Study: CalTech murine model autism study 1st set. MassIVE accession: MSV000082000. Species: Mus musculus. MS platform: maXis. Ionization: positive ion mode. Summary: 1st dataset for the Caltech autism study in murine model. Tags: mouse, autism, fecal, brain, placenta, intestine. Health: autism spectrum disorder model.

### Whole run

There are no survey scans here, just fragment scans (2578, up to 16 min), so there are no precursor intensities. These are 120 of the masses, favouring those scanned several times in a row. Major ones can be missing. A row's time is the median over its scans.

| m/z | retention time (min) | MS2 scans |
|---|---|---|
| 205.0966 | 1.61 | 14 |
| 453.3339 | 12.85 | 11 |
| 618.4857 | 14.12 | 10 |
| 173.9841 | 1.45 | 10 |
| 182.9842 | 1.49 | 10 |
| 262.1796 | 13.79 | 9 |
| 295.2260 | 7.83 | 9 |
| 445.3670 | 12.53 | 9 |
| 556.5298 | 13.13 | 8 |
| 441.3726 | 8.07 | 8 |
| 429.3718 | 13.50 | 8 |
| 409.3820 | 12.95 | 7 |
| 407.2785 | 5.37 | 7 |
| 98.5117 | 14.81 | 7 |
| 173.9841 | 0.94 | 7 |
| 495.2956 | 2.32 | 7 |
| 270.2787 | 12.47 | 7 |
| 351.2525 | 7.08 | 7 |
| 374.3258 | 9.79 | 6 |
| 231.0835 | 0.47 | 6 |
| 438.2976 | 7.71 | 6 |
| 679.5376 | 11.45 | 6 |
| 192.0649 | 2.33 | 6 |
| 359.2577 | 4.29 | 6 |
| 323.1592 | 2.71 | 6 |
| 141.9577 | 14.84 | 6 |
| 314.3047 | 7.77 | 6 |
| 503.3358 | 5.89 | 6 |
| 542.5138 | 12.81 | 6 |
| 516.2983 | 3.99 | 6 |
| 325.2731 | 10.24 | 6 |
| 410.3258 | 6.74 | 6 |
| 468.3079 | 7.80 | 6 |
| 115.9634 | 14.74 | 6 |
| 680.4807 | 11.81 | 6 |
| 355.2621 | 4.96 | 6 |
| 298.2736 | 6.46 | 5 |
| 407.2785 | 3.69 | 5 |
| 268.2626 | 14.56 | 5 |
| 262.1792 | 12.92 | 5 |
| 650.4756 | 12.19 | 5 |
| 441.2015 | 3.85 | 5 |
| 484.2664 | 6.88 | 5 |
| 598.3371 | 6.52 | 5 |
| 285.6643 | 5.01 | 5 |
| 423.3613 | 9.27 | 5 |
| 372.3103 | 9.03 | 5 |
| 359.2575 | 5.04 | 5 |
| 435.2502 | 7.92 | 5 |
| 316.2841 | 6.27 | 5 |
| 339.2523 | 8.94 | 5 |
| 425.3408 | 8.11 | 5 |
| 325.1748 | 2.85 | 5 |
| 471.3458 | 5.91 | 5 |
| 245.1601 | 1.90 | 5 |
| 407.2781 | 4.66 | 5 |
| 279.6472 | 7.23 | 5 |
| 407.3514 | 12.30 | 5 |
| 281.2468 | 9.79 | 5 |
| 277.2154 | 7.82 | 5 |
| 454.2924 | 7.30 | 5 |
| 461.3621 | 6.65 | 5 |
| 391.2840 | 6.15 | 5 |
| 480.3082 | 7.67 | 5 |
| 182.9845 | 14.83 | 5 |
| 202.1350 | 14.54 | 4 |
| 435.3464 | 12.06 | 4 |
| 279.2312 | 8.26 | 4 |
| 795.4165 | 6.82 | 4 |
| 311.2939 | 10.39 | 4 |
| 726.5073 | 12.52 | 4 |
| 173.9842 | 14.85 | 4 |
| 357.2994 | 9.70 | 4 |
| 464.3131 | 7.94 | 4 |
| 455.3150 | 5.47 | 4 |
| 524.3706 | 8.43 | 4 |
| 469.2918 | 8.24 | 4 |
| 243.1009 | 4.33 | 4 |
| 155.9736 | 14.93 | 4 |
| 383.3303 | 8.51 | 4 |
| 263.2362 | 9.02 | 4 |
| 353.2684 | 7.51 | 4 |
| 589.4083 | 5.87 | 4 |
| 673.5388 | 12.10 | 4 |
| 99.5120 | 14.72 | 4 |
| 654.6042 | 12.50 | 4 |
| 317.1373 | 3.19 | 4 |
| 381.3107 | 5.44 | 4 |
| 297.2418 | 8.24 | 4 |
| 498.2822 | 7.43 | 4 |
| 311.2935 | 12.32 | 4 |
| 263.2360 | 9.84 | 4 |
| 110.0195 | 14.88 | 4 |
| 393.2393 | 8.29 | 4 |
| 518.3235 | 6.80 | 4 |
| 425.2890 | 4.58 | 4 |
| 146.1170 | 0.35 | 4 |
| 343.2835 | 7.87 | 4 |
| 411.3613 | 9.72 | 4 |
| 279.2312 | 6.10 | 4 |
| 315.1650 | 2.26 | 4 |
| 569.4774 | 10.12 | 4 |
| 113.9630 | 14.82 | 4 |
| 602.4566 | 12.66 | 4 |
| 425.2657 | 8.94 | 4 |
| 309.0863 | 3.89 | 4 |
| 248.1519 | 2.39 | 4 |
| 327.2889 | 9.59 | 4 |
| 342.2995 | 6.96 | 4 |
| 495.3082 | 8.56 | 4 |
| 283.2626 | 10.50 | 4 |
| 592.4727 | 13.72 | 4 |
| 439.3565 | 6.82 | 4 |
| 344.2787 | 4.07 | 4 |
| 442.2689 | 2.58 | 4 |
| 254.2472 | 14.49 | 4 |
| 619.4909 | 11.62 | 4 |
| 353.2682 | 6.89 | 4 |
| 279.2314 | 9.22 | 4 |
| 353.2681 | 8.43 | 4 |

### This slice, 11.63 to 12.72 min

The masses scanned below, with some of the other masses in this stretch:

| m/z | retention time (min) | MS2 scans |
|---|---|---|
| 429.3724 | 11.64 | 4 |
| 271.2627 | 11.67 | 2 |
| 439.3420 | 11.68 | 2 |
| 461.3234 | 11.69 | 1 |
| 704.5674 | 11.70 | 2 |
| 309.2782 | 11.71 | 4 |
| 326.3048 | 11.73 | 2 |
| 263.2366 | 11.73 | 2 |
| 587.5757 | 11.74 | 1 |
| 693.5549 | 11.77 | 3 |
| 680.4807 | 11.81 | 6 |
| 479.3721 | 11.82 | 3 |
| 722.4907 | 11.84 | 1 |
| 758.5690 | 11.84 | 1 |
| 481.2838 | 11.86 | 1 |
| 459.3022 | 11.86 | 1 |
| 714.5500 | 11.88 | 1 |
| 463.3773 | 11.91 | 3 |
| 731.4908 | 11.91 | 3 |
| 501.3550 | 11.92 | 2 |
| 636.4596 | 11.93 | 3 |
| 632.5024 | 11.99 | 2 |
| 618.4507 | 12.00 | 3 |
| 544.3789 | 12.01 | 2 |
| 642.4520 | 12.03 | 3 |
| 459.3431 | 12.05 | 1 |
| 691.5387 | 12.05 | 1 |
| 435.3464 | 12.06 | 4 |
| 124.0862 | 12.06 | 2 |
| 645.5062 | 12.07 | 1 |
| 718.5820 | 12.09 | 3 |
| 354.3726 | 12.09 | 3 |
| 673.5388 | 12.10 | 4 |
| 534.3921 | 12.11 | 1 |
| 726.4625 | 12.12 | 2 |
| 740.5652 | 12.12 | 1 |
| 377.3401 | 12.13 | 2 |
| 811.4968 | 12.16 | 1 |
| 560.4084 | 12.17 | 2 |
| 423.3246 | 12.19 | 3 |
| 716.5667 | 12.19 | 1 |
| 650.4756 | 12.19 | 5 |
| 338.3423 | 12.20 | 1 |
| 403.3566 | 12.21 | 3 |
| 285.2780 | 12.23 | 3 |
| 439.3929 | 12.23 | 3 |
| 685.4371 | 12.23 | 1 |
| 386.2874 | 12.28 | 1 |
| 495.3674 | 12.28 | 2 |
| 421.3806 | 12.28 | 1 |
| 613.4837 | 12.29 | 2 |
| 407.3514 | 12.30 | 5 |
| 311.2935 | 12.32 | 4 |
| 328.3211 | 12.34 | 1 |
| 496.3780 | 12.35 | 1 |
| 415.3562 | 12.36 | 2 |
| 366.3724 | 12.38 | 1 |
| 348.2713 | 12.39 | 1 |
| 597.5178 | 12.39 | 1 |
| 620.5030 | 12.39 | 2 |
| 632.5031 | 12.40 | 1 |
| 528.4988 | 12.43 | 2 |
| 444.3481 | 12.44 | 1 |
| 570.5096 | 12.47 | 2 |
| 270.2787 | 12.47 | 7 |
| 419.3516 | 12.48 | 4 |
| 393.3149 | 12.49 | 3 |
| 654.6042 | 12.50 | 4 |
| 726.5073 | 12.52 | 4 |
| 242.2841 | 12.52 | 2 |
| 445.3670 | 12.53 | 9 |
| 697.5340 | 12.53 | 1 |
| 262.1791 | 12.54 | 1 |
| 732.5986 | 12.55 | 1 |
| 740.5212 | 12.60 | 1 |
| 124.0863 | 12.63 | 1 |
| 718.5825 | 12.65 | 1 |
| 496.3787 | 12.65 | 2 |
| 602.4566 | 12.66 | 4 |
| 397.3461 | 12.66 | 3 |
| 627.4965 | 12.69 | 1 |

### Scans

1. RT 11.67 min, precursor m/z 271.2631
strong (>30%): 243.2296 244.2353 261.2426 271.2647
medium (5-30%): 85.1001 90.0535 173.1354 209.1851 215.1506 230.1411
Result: Ion formula probably C17H35O2+.

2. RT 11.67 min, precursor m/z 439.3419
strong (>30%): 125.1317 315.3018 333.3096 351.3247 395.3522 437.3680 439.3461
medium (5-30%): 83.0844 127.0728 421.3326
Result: Losses from the precursor: CO2 to 395.3522. By mass alone: 125.1317 C9H17+.

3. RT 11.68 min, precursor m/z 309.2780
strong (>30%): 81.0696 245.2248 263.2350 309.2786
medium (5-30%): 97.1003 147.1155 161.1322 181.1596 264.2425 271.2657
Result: The ion is C20H37O2+. Likely class: Fatty Acyls.
Peak assignments: 309.2786: precursor; 263.2350: C18H31O+; 245.2248: C18H29+; 161.1322: C12H17+; 147.1155: C11H15+; 97.1003: C7H13+; 81.0696: C6H9+

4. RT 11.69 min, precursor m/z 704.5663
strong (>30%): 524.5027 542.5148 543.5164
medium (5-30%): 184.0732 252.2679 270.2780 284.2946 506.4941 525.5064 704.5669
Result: Losses from the precursor: C6H10O5 to 542.5148, C6H12O6 to 524.5027.

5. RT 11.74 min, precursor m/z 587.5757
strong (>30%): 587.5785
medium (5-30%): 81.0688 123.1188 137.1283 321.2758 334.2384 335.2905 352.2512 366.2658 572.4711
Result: Unassigned.

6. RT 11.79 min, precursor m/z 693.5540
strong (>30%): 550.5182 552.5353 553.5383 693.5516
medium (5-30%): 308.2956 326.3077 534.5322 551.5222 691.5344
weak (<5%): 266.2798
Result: Tentatively the lipid PE-Cer 35:0;O3 (C37H77N2O7P, [M+H]+).
Peak assignments: 693.5516: precursor; 550.5182: C35H68NO3+

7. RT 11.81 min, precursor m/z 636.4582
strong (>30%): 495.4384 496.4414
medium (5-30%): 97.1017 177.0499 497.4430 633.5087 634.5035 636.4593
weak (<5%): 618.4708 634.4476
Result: PE 28:0, C33H66NO8P, [M+H]+; phosphatidylethanolamine by its class-specific fragments. Sum composition; the individual chains are not resolved.
Peak assignments: 636.4593: precursor; 495.4384: C31H59O4+; 97.1017: C7H13+

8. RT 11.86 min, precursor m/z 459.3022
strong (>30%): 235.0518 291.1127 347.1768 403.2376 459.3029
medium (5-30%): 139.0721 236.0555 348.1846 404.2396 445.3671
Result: C28H44O3P+; most likely C28H43O3P as [M+H]+. No structure assigned. Likely class: Benzene and substituted derivatives.
Peak assignments: 459.3029: precursor; 403.2376: C24H36O3P+; 348.1846: C20H29O3P+•; 347.1768: C20H28O3P+; 291.1127: C16H20O3P+; 235.0518: C12H12O3P+
Possible structures for C28H43O3P [M+H]+ (probability): bis(2,4-ditert-butylphenyl) hydrogen phosphite, CC(C)(C)c1ccc(OP(O)Oc2ccc(C(C)(C)C)cc2C(C)(C)C)c(C(C)(C)C)c1 49%; bis(3,5-ditert-butylphenyl) hydrogen phosphite, CC(C)(C)c1cc(OP(O)Oc2cc(C(C)(C)C)cc(C(C)(C)C)c2)cc(C(C)(C)C)c1 3%; bis(3,4-ditert-butylphenyl) hydrogen phosphite, CC(C)(C)c1ccc(OP(O)Oc2ccc(C(C)(C)C)c(C(C)(C)C)c2)cc1C(C)(C)C 3%; something else 45%

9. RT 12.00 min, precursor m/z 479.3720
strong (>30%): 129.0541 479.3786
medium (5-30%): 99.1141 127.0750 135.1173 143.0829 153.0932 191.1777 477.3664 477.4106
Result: By mass alone: 129.0541 C6H9O3+, 127.0750 C7H11O2+.

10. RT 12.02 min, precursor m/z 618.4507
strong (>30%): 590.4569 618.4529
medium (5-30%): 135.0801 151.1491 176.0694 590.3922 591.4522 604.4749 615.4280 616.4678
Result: By mass alone: 135.0801 C9H11O+.

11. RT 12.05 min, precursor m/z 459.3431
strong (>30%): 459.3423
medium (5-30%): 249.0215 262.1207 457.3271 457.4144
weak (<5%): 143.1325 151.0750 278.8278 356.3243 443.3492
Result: By mass alone: 151.0750 C9H11O2+.

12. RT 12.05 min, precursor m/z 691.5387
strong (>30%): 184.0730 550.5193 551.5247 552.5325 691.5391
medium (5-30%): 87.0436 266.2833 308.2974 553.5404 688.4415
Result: Ion formula probably C37H76N2O7P+.
Peak assignments: 691.5391: precursor; 552.5325: C35H70NO3+; 266.2833: C18H36N+; 184.0730: C5H15NO4P+; 87.0436: C4H7O2+

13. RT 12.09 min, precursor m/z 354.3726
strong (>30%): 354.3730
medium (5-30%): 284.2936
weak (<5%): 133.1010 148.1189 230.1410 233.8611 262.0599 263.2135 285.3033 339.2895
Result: C23H48NO+; most likely C23H47NO as [M+H]+. No structure assigned.

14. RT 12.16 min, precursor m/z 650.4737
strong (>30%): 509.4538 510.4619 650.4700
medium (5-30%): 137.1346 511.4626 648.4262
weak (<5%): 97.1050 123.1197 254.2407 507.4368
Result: phosphatidylethanolamine; PE 29:0; C34H68NO8P; [M+H]+. Only the total of carbons and double bonds is known.
Peak assignments: 650.4700: precursor; 509.4538: C32H61O4+; 507.4368: C32H59O4+

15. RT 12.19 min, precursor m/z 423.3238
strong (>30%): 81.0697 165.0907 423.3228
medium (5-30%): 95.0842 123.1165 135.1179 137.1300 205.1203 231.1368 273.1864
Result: Ion formula probably C29H43O2+. A better scan would help confirm this.
Peak assignments: 423.3228: precursor; 231.1368: C15H19O2+; 165.0907: C10H13O2+; 123.1165: C9H15+; 95.0842: C7H11+; 81.0697: C6H9+
Possible structures for C29H42O2 [M+H]+ (probability): CC(C)=CCCC(C)=CC=CC(C)=CCCC1(C)CCc2c(C)c(O)c(C)c(C)c2O1 12%; something else 88%

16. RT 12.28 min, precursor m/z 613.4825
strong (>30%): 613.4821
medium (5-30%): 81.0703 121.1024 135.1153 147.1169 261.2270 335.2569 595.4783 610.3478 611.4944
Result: Ion formula probably C39H65O5+.

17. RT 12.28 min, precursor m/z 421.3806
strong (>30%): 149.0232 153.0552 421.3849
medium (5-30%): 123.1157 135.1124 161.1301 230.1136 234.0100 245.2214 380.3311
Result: By mass alone: 135.1124 C5H15N2O2+, 123.1157 C9H15+.

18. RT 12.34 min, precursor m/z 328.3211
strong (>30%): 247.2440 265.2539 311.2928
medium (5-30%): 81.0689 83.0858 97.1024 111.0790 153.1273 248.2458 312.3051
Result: Tentatively the lipid FA 18:1 ethyl ester (C20H38O2, [M+NH4]+).
Peak assignments: 311.2928: C20H39O2+; 153.1273: C10H17O+; 111.0790: C7H11O+; 83.0858: C6H11+; 81.0689: C6H9+

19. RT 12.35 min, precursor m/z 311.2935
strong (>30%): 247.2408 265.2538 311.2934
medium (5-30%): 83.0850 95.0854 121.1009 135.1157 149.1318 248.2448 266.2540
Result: Appears at about the same time as scan 18, and together they fit one molecule, C20H38O2, as [M+NH4]+ there and [M+H]+ here. The ion is then C20H39O2+.
Peak assignments: 311.2934: precursor; 247.2408: C18H31+; 149.1318: C11H17+; 135.1157: C10H15+; 121.1009: C9H13+; 95.0854: C7H11+; 83.0850: C6H11+

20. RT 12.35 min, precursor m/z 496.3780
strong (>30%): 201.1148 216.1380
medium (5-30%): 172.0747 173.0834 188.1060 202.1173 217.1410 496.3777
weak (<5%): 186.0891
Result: Ion formula probably C32H50NO3+.
Peak assignments: 496.3777: precursor; 216.1380: C14H18NO+; 201.1148: C13H15NO+•; 188.1060: C12H14NO+; 172.0747: C11H10NO+

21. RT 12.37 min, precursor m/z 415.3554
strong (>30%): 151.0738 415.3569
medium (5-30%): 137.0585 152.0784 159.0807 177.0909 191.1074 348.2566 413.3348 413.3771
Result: The ion is C28H47O2+. A better scan would help confirm this.
Peak assignments: 415.3569: precursor; 177.0909: C11H13O2+; 151.0738: C9H11O2+; 137.0585: C8H9O2+
Possible structures for C28H46O2 [M+H]+ (probability): CC(C)=CCCC(C)CCCC(C)CCCC1(C)CCc2cc(O)c(C)c(C)c2O1 12%; CC(C)=CCCC(C)CCCC(C)CCCC1(C)CCc2c(C)c(O)cc(C)c2O1 6%; something else 82%

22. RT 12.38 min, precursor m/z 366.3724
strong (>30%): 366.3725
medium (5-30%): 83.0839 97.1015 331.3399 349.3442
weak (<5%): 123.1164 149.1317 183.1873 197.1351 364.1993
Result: Likely the lipid FA 24:1 amide (C24H47NO, [M+H]+).

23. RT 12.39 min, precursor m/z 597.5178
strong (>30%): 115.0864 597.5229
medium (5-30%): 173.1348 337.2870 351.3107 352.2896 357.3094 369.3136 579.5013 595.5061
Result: By mass alone: 115.0864 C5H11N2O+.

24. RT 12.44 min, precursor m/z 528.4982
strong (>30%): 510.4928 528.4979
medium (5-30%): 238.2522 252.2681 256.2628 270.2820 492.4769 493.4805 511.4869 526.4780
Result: The ion is C32H66NO4+. A better scan would help confirm this.

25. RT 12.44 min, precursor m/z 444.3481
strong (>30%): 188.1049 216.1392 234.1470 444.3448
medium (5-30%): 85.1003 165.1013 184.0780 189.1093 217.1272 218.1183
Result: By mass alone: 165.1013 C9H13N2O+, 85.1003 C6H13+.

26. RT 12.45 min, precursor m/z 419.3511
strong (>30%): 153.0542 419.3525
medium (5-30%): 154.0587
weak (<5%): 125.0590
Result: Ion formula probably C27H47O3+. The call may need more than this one scan.
Peak assignments: 419.3525: precursor; 153.0542: C8H9O3+; 125.0590: C7H9O2+
Possible structures for C27H46O3 [M+H]+ (probability): octadecyl 3-(4-hydroxyphenyl)propanoate, CCCCCCCCCCCCCCCCCCOC(=O)CCc1ccc(O)cc1 18%; something else 82%

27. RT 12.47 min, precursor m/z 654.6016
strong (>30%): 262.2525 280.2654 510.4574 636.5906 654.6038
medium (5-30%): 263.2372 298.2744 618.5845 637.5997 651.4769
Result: Ion formula probably C40H80NO5+. A better scan would help confirm this.

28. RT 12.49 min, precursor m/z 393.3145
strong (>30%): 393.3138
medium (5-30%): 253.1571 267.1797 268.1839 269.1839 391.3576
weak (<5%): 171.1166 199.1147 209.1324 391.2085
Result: Ion formula probably C28H41O+.

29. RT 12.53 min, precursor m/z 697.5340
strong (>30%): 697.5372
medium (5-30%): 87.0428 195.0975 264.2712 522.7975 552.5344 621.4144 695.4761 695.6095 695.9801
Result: Ion formula probably C42H74NaO6+. This ion alone may not settle the call.

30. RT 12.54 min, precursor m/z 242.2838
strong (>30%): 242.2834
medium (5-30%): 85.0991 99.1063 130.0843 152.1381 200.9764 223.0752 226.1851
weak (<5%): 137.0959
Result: Ion formula probably C16H36N+.

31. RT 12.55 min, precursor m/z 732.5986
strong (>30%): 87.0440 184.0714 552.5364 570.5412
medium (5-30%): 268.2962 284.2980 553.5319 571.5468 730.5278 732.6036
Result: Losses from the precursor: C6H12O6 to 552.5364. By mass alone: 87.0440 C4H7O2+.

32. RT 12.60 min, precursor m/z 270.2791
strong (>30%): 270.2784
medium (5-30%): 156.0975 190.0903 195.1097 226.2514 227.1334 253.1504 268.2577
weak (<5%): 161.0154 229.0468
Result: Ion formula probably C17H36NO+. A better scan would help confirm this.

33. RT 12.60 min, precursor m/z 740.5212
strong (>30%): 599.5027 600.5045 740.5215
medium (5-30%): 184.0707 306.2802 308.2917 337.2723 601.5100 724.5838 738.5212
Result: The ion is C41H75NO8P+. A better scan would help confirm this.
Peak assignments: 740.5215: precursor; 599.5027: C39H67O4+; 337.2723: C21H37O3+

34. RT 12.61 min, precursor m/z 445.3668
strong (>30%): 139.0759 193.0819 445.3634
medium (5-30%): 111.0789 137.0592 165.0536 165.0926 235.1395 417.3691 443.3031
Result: Ion formula probably C29H49O3+.

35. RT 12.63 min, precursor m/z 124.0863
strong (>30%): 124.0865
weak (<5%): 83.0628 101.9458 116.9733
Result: The ion is C6H10N3+. A better scan would help confirm this.

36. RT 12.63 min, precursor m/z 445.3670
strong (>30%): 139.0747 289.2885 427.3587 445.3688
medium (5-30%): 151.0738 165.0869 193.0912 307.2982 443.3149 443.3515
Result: Unknown.

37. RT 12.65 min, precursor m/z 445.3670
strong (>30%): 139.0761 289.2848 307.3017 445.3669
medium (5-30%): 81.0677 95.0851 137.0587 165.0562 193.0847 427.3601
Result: Ion formula probably C29H49O3+.

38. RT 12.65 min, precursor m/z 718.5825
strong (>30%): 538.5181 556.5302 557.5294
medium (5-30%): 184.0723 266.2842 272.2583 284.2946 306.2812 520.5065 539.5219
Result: The ion is C40H80NO9+.

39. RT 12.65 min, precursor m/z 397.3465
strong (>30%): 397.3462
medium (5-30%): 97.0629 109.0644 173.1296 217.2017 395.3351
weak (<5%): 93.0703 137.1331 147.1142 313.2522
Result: Ion formula probably C28H45O+. A better scan would help confirm this.

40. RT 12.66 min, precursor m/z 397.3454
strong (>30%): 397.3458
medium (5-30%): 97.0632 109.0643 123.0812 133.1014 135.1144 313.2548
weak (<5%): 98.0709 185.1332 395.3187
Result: Ion formula probably C28H45O+.

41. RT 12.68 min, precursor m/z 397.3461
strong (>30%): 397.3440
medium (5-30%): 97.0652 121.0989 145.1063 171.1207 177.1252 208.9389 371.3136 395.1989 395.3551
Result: Ion formula probably C28H45O+. A better scan would help confirm this.

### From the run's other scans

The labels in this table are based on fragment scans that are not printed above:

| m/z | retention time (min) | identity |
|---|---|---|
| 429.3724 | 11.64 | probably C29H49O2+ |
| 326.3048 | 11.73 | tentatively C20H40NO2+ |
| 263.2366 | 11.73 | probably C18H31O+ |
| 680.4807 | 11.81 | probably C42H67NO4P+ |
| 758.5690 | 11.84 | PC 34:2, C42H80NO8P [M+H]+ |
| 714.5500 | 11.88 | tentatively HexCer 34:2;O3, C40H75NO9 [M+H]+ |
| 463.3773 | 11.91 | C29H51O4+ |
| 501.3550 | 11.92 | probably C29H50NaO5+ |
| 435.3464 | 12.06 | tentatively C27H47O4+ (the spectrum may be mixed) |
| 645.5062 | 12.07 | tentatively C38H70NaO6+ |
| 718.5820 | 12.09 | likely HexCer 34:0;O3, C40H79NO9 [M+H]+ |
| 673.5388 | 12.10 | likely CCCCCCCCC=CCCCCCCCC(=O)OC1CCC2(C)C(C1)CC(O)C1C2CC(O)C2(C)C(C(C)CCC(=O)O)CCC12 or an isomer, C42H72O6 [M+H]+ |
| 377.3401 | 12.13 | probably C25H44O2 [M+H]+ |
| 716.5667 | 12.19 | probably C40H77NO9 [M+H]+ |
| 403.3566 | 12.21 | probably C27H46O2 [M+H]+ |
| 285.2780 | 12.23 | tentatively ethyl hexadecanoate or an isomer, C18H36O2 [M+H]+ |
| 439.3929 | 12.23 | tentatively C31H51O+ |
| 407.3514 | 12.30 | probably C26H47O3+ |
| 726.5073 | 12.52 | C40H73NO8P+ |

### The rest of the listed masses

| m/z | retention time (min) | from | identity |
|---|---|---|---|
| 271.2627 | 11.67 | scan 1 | tentatively C17H35O2+ |
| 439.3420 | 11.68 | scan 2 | unknown |
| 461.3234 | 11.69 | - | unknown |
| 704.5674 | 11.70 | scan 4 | unknown |
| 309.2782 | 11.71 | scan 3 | C20H37O2+ |
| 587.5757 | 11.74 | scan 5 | unknown |
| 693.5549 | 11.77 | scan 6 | tentatively PE-Cer 35:0;O3, C37H77N2O7P [M+H]+ |
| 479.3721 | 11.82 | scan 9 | unknown |
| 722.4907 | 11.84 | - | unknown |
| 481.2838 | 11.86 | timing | probably [M+Na]+ of the molecule that gives 459.3022 (C28H43O3P) |
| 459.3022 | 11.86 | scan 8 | probably C28H43O3P [M+H]+ |
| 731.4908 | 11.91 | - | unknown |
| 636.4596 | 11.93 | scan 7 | PE 28:0, C33H66NO8P [M+H]+ |
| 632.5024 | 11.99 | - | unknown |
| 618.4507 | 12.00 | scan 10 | unknown |
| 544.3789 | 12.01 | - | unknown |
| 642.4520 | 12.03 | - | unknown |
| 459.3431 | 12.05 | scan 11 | unknown |
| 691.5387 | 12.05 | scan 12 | tentatively C37H76N2O7P+ |
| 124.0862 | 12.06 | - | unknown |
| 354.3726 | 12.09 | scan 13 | probably C23H47NO [M+H]+ |
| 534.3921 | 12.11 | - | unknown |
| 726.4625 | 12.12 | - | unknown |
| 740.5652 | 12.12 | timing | probably [M+Na]+ of the molecule that gives 718.5820 (likely HexCer 34:0;O3) |
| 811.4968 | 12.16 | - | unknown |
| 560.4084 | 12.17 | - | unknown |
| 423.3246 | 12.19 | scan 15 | tentatively C29H43O2+ |
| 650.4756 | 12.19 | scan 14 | PE 29:0, C34H68NO8P [M+H]+ |
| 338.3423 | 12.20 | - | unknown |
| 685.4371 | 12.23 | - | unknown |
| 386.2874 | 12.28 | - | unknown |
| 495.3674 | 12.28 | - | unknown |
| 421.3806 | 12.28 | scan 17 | unknown |
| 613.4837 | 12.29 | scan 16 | tentatively C39H65O5+ |
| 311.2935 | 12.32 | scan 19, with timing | probably [M+H]+ of the molecule that gives 328.3211 (tentatively FA 18:1 ethyl ester) |
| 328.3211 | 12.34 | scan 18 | tentatively FA 18:1 ethyl ester, C20H38O2 [M+NH4]+ |
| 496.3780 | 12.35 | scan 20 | tentatively C32H50NO3+ |
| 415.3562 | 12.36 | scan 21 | probably C28H47O2+ |
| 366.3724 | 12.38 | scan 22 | likely FA 24:1 amide, C24H47NO [M+H]+, usually a lab contaminant |
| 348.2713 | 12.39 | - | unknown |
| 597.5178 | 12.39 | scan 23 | unknown |
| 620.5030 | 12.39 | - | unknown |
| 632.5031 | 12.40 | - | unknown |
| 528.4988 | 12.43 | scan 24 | probably C32H66NO4+ |
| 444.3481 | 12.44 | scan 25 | unknown |
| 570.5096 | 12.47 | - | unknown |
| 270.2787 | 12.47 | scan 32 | tentatively C17H36NO+ |
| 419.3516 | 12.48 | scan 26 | tentatively C27H47O3+ |
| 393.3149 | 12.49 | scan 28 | tentatively C28H41O+ |
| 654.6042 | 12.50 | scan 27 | tentatively C40H80NO5+ |
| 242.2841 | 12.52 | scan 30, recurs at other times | tentatively C16H36N+ (perhaps background, or a peak's tail) |
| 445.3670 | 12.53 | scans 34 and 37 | tentatively C29H49O3+ |
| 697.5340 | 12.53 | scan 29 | tentatively C42H74NaO6+ |
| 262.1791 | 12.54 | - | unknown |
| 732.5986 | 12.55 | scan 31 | unknown |
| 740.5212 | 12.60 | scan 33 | probably C41H75NO8P+ |
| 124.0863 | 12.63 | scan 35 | probably C6H10N3+ |
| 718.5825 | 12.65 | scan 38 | probably C40H80NO9+ |
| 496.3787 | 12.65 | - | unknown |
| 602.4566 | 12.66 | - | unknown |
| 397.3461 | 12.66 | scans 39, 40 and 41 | tentatively C28H45O+ |
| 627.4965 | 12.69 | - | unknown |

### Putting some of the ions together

- At 11.86 min, 2 masses probably come from one molecule, C28H43O3P: 459.3022 [M+H]+ and 481.2838 [M+Na]+.
- At 12.09 min, 2 masses probably come from one molecule, likely HexCer 34:0;O3 (C40H79NO9): 718.5820 [M+H]+ and 740.5652 [M+Na]+.
- At 12.34 min, 2 masses probably come from one molecule, tentatively FA 18:1 ethyl ester (C20H38O2): 328.3211 [M+NH4]+ and 311.2935 [M+H]+.